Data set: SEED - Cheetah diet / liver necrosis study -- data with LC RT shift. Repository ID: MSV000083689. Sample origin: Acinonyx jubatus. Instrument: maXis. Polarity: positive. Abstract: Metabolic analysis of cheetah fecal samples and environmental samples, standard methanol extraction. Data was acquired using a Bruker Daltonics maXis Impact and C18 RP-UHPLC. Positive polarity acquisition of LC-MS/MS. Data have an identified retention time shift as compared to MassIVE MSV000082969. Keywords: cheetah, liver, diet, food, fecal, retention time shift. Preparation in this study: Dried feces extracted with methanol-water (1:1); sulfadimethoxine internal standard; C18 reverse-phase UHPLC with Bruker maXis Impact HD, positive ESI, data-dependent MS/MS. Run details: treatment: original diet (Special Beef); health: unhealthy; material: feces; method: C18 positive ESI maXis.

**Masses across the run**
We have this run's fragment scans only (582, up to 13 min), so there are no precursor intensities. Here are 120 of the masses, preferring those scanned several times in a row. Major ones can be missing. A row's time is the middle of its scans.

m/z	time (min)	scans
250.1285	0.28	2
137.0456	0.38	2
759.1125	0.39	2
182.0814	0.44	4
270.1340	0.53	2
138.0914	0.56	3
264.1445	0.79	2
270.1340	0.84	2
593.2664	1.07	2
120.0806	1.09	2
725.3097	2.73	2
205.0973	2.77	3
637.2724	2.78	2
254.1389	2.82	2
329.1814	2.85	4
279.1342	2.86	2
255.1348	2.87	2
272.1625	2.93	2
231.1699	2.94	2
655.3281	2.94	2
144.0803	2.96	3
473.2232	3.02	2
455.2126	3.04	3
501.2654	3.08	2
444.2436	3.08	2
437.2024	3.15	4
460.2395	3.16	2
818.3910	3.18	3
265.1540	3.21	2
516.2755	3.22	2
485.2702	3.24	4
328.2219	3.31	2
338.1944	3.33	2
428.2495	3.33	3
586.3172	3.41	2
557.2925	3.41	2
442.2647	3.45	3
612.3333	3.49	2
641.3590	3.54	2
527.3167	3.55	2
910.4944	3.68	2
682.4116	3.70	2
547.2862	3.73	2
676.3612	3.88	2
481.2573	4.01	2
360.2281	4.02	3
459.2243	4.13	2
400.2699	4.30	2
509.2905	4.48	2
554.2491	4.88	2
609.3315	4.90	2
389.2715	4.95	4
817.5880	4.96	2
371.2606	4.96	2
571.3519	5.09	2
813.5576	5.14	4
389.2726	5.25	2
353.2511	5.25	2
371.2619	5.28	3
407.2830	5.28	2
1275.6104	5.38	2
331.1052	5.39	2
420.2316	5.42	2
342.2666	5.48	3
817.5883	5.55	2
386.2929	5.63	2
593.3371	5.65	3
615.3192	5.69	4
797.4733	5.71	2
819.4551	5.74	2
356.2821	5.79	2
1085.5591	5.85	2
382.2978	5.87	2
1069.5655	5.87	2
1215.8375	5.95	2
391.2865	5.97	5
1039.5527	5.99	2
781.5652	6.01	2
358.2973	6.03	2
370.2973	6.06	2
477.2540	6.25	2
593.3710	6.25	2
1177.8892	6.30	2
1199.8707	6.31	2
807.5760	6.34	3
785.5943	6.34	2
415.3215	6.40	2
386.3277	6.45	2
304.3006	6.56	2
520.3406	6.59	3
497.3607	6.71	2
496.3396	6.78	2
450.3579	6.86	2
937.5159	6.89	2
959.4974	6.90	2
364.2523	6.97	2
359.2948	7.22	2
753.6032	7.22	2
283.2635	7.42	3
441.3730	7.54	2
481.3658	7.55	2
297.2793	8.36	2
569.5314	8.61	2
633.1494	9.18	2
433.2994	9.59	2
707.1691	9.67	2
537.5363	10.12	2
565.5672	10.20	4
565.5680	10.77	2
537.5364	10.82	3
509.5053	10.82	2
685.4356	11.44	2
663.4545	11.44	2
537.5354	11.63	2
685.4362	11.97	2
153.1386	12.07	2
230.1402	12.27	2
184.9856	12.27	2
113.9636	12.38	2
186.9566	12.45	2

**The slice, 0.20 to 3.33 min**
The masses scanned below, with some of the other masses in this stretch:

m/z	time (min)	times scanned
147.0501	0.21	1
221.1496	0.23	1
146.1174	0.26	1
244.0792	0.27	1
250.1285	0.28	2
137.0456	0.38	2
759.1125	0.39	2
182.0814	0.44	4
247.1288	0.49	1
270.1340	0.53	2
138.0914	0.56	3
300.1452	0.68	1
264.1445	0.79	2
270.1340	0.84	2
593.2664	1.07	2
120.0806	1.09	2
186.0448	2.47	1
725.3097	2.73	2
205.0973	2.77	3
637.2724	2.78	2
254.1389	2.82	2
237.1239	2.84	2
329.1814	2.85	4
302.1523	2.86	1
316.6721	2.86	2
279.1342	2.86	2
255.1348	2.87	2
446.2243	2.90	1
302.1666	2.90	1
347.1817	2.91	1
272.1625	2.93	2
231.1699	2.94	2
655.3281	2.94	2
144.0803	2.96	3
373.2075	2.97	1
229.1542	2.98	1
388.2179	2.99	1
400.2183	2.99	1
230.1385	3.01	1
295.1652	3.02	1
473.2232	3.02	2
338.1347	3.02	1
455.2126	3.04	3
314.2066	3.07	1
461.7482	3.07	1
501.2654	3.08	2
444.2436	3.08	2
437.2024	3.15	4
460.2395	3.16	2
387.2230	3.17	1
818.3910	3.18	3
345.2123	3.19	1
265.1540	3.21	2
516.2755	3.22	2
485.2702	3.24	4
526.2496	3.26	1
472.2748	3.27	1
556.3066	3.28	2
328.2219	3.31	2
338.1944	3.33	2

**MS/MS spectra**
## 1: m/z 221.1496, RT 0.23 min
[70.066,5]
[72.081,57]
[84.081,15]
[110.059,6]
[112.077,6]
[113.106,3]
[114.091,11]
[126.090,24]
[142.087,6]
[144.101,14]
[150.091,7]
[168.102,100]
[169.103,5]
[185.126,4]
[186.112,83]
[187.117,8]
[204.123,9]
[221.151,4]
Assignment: Peaks explained: 186.112 C9H16NO3+, 168.102 C9H14NO2+. Ion C9H21N2O4+, likely [M+H]+ of C9H20N2O4; structure open.
Structure candidates for C9H20N2O4 [M+H]+, most likely first:
NCCCCNCC(=O)C(O)C(O)CO (in silico): 18%
none of these: 82%

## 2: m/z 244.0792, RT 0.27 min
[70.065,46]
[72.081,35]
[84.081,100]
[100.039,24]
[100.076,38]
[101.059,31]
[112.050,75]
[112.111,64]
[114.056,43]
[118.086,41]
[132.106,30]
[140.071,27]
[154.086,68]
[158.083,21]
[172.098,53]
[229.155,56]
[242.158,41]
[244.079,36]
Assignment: Ion C8H15NNaO6+, likely [M+Na]+ of C8H15NO6; structure open. This ion alone may not settle the call.

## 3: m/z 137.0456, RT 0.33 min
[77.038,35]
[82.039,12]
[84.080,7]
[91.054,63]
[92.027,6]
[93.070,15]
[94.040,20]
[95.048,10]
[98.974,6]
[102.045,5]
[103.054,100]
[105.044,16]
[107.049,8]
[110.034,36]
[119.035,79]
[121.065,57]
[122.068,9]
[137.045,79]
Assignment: Assigned ions: 119.035 C5H3N4+, 110.034 C4H4N3O+. [M+H]+ of C5H4N4O, probably Hypoxanthine, Oc1ncnc2nc[nH]c12. Some main peaks are unassigned, so the spectrum may be mixed.

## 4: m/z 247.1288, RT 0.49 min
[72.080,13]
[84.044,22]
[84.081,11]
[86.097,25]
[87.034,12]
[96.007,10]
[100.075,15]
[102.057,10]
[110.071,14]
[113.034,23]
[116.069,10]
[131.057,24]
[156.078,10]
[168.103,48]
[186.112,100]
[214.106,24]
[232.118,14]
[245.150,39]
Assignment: Low-mass fragments fit 116.069 C5H10NO2+, 102.057 C4H8NO2+, 86.097 C5H12N+, 84.081 C5H10N+, 72.080 C4H10N+.

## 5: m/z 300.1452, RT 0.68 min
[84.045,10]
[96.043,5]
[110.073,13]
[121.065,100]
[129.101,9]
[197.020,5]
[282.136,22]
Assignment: Peaks explained: 282.136 C14H20NO5+, 121.065 C8H9O+, 96.043 C5H6NO+, 84.045 C4H6NO+. Ion C14H22NO6+, likely [M+H]+ of C14H21NO6; structure open.

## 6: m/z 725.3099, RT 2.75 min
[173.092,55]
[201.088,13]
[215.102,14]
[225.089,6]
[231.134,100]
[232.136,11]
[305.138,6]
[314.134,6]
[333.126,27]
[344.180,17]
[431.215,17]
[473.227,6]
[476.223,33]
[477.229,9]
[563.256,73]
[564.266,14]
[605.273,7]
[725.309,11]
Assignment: Fragments: 231.134 C10H19N2O4+, 173.092 C7H13N2O3+. Ion formula probably C29H49N4O17+.

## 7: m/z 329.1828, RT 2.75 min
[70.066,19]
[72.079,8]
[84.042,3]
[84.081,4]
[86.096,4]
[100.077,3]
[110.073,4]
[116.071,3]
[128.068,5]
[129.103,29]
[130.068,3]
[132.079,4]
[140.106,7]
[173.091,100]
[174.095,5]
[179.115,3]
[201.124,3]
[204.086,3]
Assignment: Ion C14H25N4O5+, likely [M+H]+ of C14H24N4O5; structure open. A better scan would help confirm this.
Structure candidates for C14H24N4O5 [M+H]+, most likely first:
CC(C)C(NC(=O)CN)C(=O)NCC(=O)N1CCCC1C(=O)O (in silico): 12%
none of these: 88%

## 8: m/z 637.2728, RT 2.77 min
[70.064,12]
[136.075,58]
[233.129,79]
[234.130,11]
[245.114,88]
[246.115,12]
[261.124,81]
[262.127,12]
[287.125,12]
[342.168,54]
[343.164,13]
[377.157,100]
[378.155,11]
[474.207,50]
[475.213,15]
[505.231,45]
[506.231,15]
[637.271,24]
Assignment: Fragments: 287.125 C12H19N2O6+, 261.124 C14H17N2O3+, 245.114 C10H17N2O5+, 233.129 C13H17N2O2+, 136.075 C8H10NO+, 70.064 C4H8N+. Ion C29H41N4O12+, likely [M+H]+ of C29H40N4O12; structure open.

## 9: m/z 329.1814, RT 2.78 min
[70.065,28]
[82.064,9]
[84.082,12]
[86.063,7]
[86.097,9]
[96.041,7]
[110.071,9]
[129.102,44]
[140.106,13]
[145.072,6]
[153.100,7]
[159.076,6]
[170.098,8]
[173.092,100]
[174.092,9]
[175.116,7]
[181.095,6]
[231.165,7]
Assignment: Ion C14H25N4O5+, likely [M+H]+ of C14H24N4O5; structure open. A better scan would help confirm this.
Structure candidates for C14H24N4O5 [M+H]+, most likely first:
CC(C)C(NC(=O)CN)C(=O)NCC(=O)N1CCCC1C(=O)O (in silico): 12%
none of these: 88%

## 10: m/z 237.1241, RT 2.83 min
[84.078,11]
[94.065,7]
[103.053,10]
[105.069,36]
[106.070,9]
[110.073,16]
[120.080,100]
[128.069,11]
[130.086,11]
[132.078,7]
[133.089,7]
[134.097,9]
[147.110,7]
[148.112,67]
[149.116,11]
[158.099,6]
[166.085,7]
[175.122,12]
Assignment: Assigned product ions: 175.122 C11H15N2+, 148.112 C10H14N+, 130.086 C6H12NO2+, 128.069 C6H10NO2+, 120.080 C8H10N+, 105.069 C8H9+. Ion C12H17N2O3+, likely [M+H]+ of C12H16N2O3; structure open.

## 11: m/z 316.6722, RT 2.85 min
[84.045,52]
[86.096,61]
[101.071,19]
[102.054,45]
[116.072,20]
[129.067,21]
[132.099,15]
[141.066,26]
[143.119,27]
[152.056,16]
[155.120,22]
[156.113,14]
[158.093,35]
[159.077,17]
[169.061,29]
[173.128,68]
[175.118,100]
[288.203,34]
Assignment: Low-mass fragments fit 116.072 C5H10NO2+, 102.054 C4H8NO2+, 101.071 C4H9N2O+, 86.096 C5H12N+.

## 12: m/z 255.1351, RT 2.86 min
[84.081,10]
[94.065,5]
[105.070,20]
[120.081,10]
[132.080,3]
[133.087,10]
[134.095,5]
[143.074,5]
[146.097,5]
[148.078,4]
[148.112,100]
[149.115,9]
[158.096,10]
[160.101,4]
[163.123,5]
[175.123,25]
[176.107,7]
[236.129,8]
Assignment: Ion C12H19N2O4+, likely [M+H]+ of C12H18N2O4; structure open.

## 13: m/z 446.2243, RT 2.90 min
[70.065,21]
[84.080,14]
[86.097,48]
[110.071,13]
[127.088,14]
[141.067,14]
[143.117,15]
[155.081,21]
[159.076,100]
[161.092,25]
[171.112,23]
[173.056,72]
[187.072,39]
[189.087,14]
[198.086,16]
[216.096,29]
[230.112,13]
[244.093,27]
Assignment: Fragment formulas: 244.093 C9H14N3O5+, 187.072 C7H11N2O4+, 173.056 C6H9N2O4+, 161.092 C6H13N2O3+, 159.076 C6H11N2O3+, 86.097 C5H12N+. Ion C18H32N5O8+, likely [M+H]+ of C18H31N5O8; structure open.

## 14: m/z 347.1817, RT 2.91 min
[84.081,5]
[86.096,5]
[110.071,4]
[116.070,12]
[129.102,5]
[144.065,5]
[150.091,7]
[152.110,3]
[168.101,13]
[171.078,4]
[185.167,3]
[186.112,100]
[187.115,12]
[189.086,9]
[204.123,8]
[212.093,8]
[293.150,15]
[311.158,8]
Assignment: Formula candidates: C15H27N2O7+ 0.62. Top candidate: [M+H]+ of C15H26N2O7. Assuming C15H27N2O7+: fragment formulas: 293.150 C15H21N2O4+, 186.112 C9H16NO3+. Precursor loses 3 H2O to 293.150.

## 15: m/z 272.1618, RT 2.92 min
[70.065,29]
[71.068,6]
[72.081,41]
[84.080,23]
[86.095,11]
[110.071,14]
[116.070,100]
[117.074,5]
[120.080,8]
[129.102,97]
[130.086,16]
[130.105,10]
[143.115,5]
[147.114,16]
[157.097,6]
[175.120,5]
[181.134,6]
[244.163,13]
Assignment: Comes out with scan 12, and together they fit one molecule, C12H18N2O4, as [M+H]+ there and [M+NH4]+ here. So this ion is probably C12H22N3O4+.
Structure candidates for C12H21N3O4 [M+H]+, most likely first:
Val-Gly-Pro, CC(C)C(N)C(=O)NCC(=O)N1CCCC1C(=O)O: 13%
Gly-Val-Pro, CC(C)C(NC(=O)CN)C(=O)N1CCCC1C(=O)O: 5%
none of these: 82%

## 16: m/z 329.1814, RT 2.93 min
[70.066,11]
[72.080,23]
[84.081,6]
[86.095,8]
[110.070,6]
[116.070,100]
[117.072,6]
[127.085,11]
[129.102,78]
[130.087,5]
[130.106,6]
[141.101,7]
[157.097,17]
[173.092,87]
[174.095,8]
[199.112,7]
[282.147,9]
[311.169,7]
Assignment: Fragments: 173.092 C7H13N2O3+, 129.102 C6H13N2O+, 116.070 C5H10NO2+. Ion C14H25N4O5+, likely [M+H]+ of C14H24N4O5; structure open.
Structure candidates for C14H24N4O5 [M+H]+, most likely first:
CC(C)C(NC(=O)CN)C(=O)NCC(=O)N1CCCC1C(=O)O (in silico): 17%
none of these: 83%

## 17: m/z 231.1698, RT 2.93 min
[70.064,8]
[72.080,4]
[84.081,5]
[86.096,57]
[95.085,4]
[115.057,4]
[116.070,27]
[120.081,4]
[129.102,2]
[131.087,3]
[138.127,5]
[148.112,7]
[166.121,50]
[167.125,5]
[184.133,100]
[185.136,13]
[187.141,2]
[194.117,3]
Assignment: Ion formula probably C11H23N2O3+. A better scan would help confirm this.

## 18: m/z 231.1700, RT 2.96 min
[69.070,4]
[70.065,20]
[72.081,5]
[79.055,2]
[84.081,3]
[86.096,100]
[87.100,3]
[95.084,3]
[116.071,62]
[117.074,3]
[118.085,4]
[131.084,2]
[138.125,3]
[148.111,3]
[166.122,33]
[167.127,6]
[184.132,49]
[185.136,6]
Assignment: Ion C11H23N2O3+, likely [M+H]+ of C11H22N2O3; structure open. Class: Carboxylic acids and derivatives. A better scan would help confirm this.

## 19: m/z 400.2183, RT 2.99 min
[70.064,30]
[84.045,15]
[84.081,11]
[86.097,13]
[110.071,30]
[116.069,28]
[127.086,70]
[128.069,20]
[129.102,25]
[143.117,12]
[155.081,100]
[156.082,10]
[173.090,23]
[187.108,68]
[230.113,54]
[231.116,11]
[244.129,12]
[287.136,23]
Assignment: Peaks explained: 155.081 C7H11N2O2+, 127.086 C6H11N2O+. Ion C17H30N5O6+, likely [M+H]+ of C17H29N5O6; structure open.
Structure candidates for C17H29N5O6 [M+H]+, most likely first:
CC(NC(=O)C1CCCN1C(=O)CNC(=O)C(NC(=O)CN)C(C)C)C(=O)O (in silico): 15%
none of these: 85%

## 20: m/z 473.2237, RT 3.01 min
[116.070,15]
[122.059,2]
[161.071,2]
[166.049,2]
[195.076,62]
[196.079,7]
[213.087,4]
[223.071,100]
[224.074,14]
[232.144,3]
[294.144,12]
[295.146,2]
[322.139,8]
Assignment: Ion formula probably C20H33N4O9+. This ion alone may not settle the call.

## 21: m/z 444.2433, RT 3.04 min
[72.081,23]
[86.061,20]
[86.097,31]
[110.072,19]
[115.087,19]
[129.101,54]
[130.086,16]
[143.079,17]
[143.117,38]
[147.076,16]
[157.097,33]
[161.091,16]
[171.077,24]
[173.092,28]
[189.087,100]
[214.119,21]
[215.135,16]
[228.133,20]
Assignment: Ion C19H34N5O7+, likely [M+H]+ of C19H33N5O7; structure open. A better scan would help confirm this.
Structure candidates for C19H33N5O7 [M+H]+, most likely first:
CC(C)C(N)C(=O)NCC(=O)NC(C(=O)N1CC(O)CC1C(=O)NCC(=O)O)C(C)C: 13%
none of these: 87%

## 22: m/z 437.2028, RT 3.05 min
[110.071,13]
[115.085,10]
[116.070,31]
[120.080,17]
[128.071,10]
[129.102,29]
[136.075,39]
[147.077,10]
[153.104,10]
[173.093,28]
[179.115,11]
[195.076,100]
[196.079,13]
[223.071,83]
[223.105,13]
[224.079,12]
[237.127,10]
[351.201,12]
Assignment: Fragments: 223.071 C10H11N2O4+, 195.076 C9H11N2O3+, 173.093 C7H13N2O3+, 136.075 C8H10NO+, 129.102 C6H13N2O+, 116.070 C5H10NO2+. Ion formula probably C20H29N4O7+.

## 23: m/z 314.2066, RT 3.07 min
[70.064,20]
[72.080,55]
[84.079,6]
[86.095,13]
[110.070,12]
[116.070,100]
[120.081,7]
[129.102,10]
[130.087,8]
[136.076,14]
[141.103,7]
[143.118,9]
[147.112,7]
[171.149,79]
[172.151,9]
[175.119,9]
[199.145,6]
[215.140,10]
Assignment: Assigned ions: 171.149 C9H19N2O+, 116.070 C5H10NO2+, 72.080 C4H10N+, 70.064 C4H8N+. [M+H]+ of C15H27N3O4; a weak lead is Val-Val-Pro, CC(C)C(N)C(=O)NC(C(=O)N1CCCC1C(=O)O)C(C)C or something close to it.
Structure candidates for C15H27N3O4 [M+H]+, most likely first:
Val-Val-Pro, CC(C)C(N)C(=O)NC(C(=O)N1CCCC1C(=O)O)C(C)C: 41%
none of these: 59%

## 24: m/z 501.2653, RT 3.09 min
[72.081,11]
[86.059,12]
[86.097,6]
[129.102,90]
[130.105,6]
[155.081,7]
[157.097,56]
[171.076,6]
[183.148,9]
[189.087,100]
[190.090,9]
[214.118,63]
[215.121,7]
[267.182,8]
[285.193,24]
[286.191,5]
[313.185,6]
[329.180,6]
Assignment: Fragment formulas: 285.193 C13H25N4O3+, 214.118 C9H16N3O3+, 157.097 C7H13N2O2+, 129.102 C6H13N2O+, 86.059 C4H8NO+, 72.081 C4H10N+. Ion C21H37N6O8+, likely [M+H]+ of C21H36N6O8; structure open.
Structure candidates for C21H36N6O8 [M+H]+, most likely first:
CC(C)C(NC(=O)CN)C(=O)NCC(=O)NC(C(=O)N1CC(O)CC1C(=O)NCC(=O)O)C(C)C (in silico): 14%
none of these: 86%

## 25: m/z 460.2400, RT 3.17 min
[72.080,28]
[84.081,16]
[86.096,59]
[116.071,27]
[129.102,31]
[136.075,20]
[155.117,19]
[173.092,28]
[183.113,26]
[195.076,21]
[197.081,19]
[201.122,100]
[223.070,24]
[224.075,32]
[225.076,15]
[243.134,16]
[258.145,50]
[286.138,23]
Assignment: Fragment formulas: 201.122 C9H17N2O3+, 86.096 C5H12N+. Ion formula probably C19H34N5O8+.

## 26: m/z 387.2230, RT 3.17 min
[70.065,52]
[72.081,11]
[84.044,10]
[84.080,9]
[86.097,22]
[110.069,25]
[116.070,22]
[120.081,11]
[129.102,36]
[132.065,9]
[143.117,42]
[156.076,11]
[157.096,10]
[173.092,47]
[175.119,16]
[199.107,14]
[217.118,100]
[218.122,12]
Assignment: Assigned product ions: 217.118 C9H17N2O4+, 173.092 C7H13N2O3+, 143.117 C7H15N2O+, 70.065 C4H8N+. Ion C17H31N4O6+, likely [M+H]+ of C17H30N4O6; structure open.
Structure candidates for C17H30N4O6 [M+H]+, most likely first:
CCC(C)C(NC(=O)CN)C(=O)N1CCCC1C(=O)NC(C(=O)O)C(C)O (in silico): 7%
CC(C)CC(NC(=O)CN)C(=O)N1CCCC1C(=O)NC(C(=O)O)C(C)O (in silico): 3%
none of these: 90%

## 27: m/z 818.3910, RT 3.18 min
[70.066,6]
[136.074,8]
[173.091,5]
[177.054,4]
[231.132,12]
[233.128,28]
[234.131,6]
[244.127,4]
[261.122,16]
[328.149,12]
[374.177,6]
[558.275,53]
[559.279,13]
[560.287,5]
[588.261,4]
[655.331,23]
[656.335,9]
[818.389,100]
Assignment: Fragment formulas: 233.128 C13H17N2O2+, 173.091 C7H13N2O3+, 70.066 C4H8N+. Ion formula probably C38H56N7O13+.

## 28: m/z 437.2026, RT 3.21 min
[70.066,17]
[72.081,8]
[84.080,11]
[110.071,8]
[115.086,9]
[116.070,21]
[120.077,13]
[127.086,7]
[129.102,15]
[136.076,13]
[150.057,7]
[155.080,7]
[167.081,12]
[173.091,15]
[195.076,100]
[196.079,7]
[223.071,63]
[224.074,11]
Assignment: Ion formula probably C20H29N4O7+. A better scan would help confirm this.

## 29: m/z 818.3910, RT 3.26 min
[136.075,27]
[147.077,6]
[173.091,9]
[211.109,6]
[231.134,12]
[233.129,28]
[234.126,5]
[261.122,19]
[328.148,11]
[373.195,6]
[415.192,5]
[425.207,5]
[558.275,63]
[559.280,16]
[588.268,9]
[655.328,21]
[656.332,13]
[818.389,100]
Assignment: Assigned product ions: 233.129 C13H17N2O2+, 211.109 C10H15N2O3+, 173.091 C7H13N2O3+, 147.077 C5H11N2O3+, 136.075 C8H10NO+. Ion formula probably C38H56N7O13+.

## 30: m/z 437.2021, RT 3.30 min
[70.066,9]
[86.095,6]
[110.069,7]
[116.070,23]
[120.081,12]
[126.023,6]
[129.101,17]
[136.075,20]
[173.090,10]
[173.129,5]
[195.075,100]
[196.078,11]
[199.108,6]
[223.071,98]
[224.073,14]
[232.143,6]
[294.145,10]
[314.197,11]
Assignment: Fragments: 223.071 C10H11N2O4+, 195.075 C9H11N2O3+, 136.075 C8H10NO+, 129.101 C6H13N2O+, 120.081 C8H10N+, 116.070 C5H10NO2+. Ion formula probably C20H29N4O7+.

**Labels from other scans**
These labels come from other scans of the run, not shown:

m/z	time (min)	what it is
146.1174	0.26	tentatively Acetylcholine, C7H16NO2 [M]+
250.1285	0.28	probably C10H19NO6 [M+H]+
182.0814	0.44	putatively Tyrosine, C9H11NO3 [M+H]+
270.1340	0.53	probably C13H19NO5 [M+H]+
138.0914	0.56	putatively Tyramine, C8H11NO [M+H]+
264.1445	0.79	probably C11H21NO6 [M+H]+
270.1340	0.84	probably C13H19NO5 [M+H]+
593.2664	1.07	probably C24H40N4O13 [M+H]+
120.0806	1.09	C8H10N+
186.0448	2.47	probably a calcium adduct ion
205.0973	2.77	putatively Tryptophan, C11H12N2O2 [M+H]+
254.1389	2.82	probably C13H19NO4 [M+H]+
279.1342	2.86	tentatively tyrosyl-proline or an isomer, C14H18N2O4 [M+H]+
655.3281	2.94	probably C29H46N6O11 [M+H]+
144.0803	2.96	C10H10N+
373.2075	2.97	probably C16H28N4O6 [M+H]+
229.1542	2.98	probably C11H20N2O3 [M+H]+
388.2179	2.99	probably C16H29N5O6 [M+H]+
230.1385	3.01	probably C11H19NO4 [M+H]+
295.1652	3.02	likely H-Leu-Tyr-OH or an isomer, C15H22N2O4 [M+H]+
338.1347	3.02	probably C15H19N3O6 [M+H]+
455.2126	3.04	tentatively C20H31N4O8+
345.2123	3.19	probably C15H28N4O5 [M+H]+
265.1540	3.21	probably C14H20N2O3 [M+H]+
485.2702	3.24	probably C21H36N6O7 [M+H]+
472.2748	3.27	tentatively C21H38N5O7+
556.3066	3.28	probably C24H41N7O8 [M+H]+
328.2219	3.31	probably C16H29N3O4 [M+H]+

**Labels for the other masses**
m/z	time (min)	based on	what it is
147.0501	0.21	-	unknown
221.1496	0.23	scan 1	probably C9H20N2O4 [M+H]+
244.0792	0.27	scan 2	probably C8H15NO6 [M+Na]+
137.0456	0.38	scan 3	likely Hypoxanthine, C5H4N4O [M+H]+ (the spectrum may be mixed)
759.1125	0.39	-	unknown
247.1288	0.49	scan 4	unknown
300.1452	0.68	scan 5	probably C14H21NO6 [M+H]+
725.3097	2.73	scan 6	tentatively C29H49N4O17+
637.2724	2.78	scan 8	probably C29H40N4O12 [M+H]+
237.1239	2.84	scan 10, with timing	probably [M+H-H2O]+ of the molecule that gives 255.1348 (C12H18N2O4)
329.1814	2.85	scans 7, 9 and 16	probably C14H24N4O5 [M+H]+
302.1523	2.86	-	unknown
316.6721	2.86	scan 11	unknown
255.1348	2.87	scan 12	probably C12H18N2O4 [M+H]+
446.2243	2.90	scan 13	probably C18H31N5O8 [M+H]+
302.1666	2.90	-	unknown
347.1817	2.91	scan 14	unknown
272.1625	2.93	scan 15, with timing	probably [M+NH4]+ of the molecule that gives 255.1348 (C12H18N2O4)
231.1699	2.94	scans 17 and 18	probably C11H22N2O3 [M+H]+
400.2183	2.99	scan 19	probably C17H29N5O6 [M+H]+
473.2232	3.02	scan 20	tentatively C20H33N4O9+
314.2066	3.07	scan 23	tentatively Val-Val-Pro or an isomer, C15H27N3O4 [M+H]+
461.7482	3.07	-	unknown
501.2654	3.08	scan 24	probably C21H36N6O8 [M+H]+
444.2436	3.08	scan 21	probably C19H33N5O7 [M+H]+
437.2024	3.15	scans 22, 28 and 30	tentatively C20H29N4O7+
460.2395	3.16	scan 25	tentatively C19H34N5O8+
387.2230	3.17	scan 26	probably C17H30N4O6 [M+H]+
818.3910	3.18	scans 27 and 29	tentatively C38H56N7O13+
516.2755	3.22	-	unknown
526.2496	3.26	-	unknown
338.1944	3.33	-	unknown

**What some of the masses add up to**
- At 2.87 min, 3 masses probably come from one molecule, C12H18N2O4: 255.1348 [M+H]+, 272.1625 [M+NH4]+ and 237.1239 [M+H-H2O]+.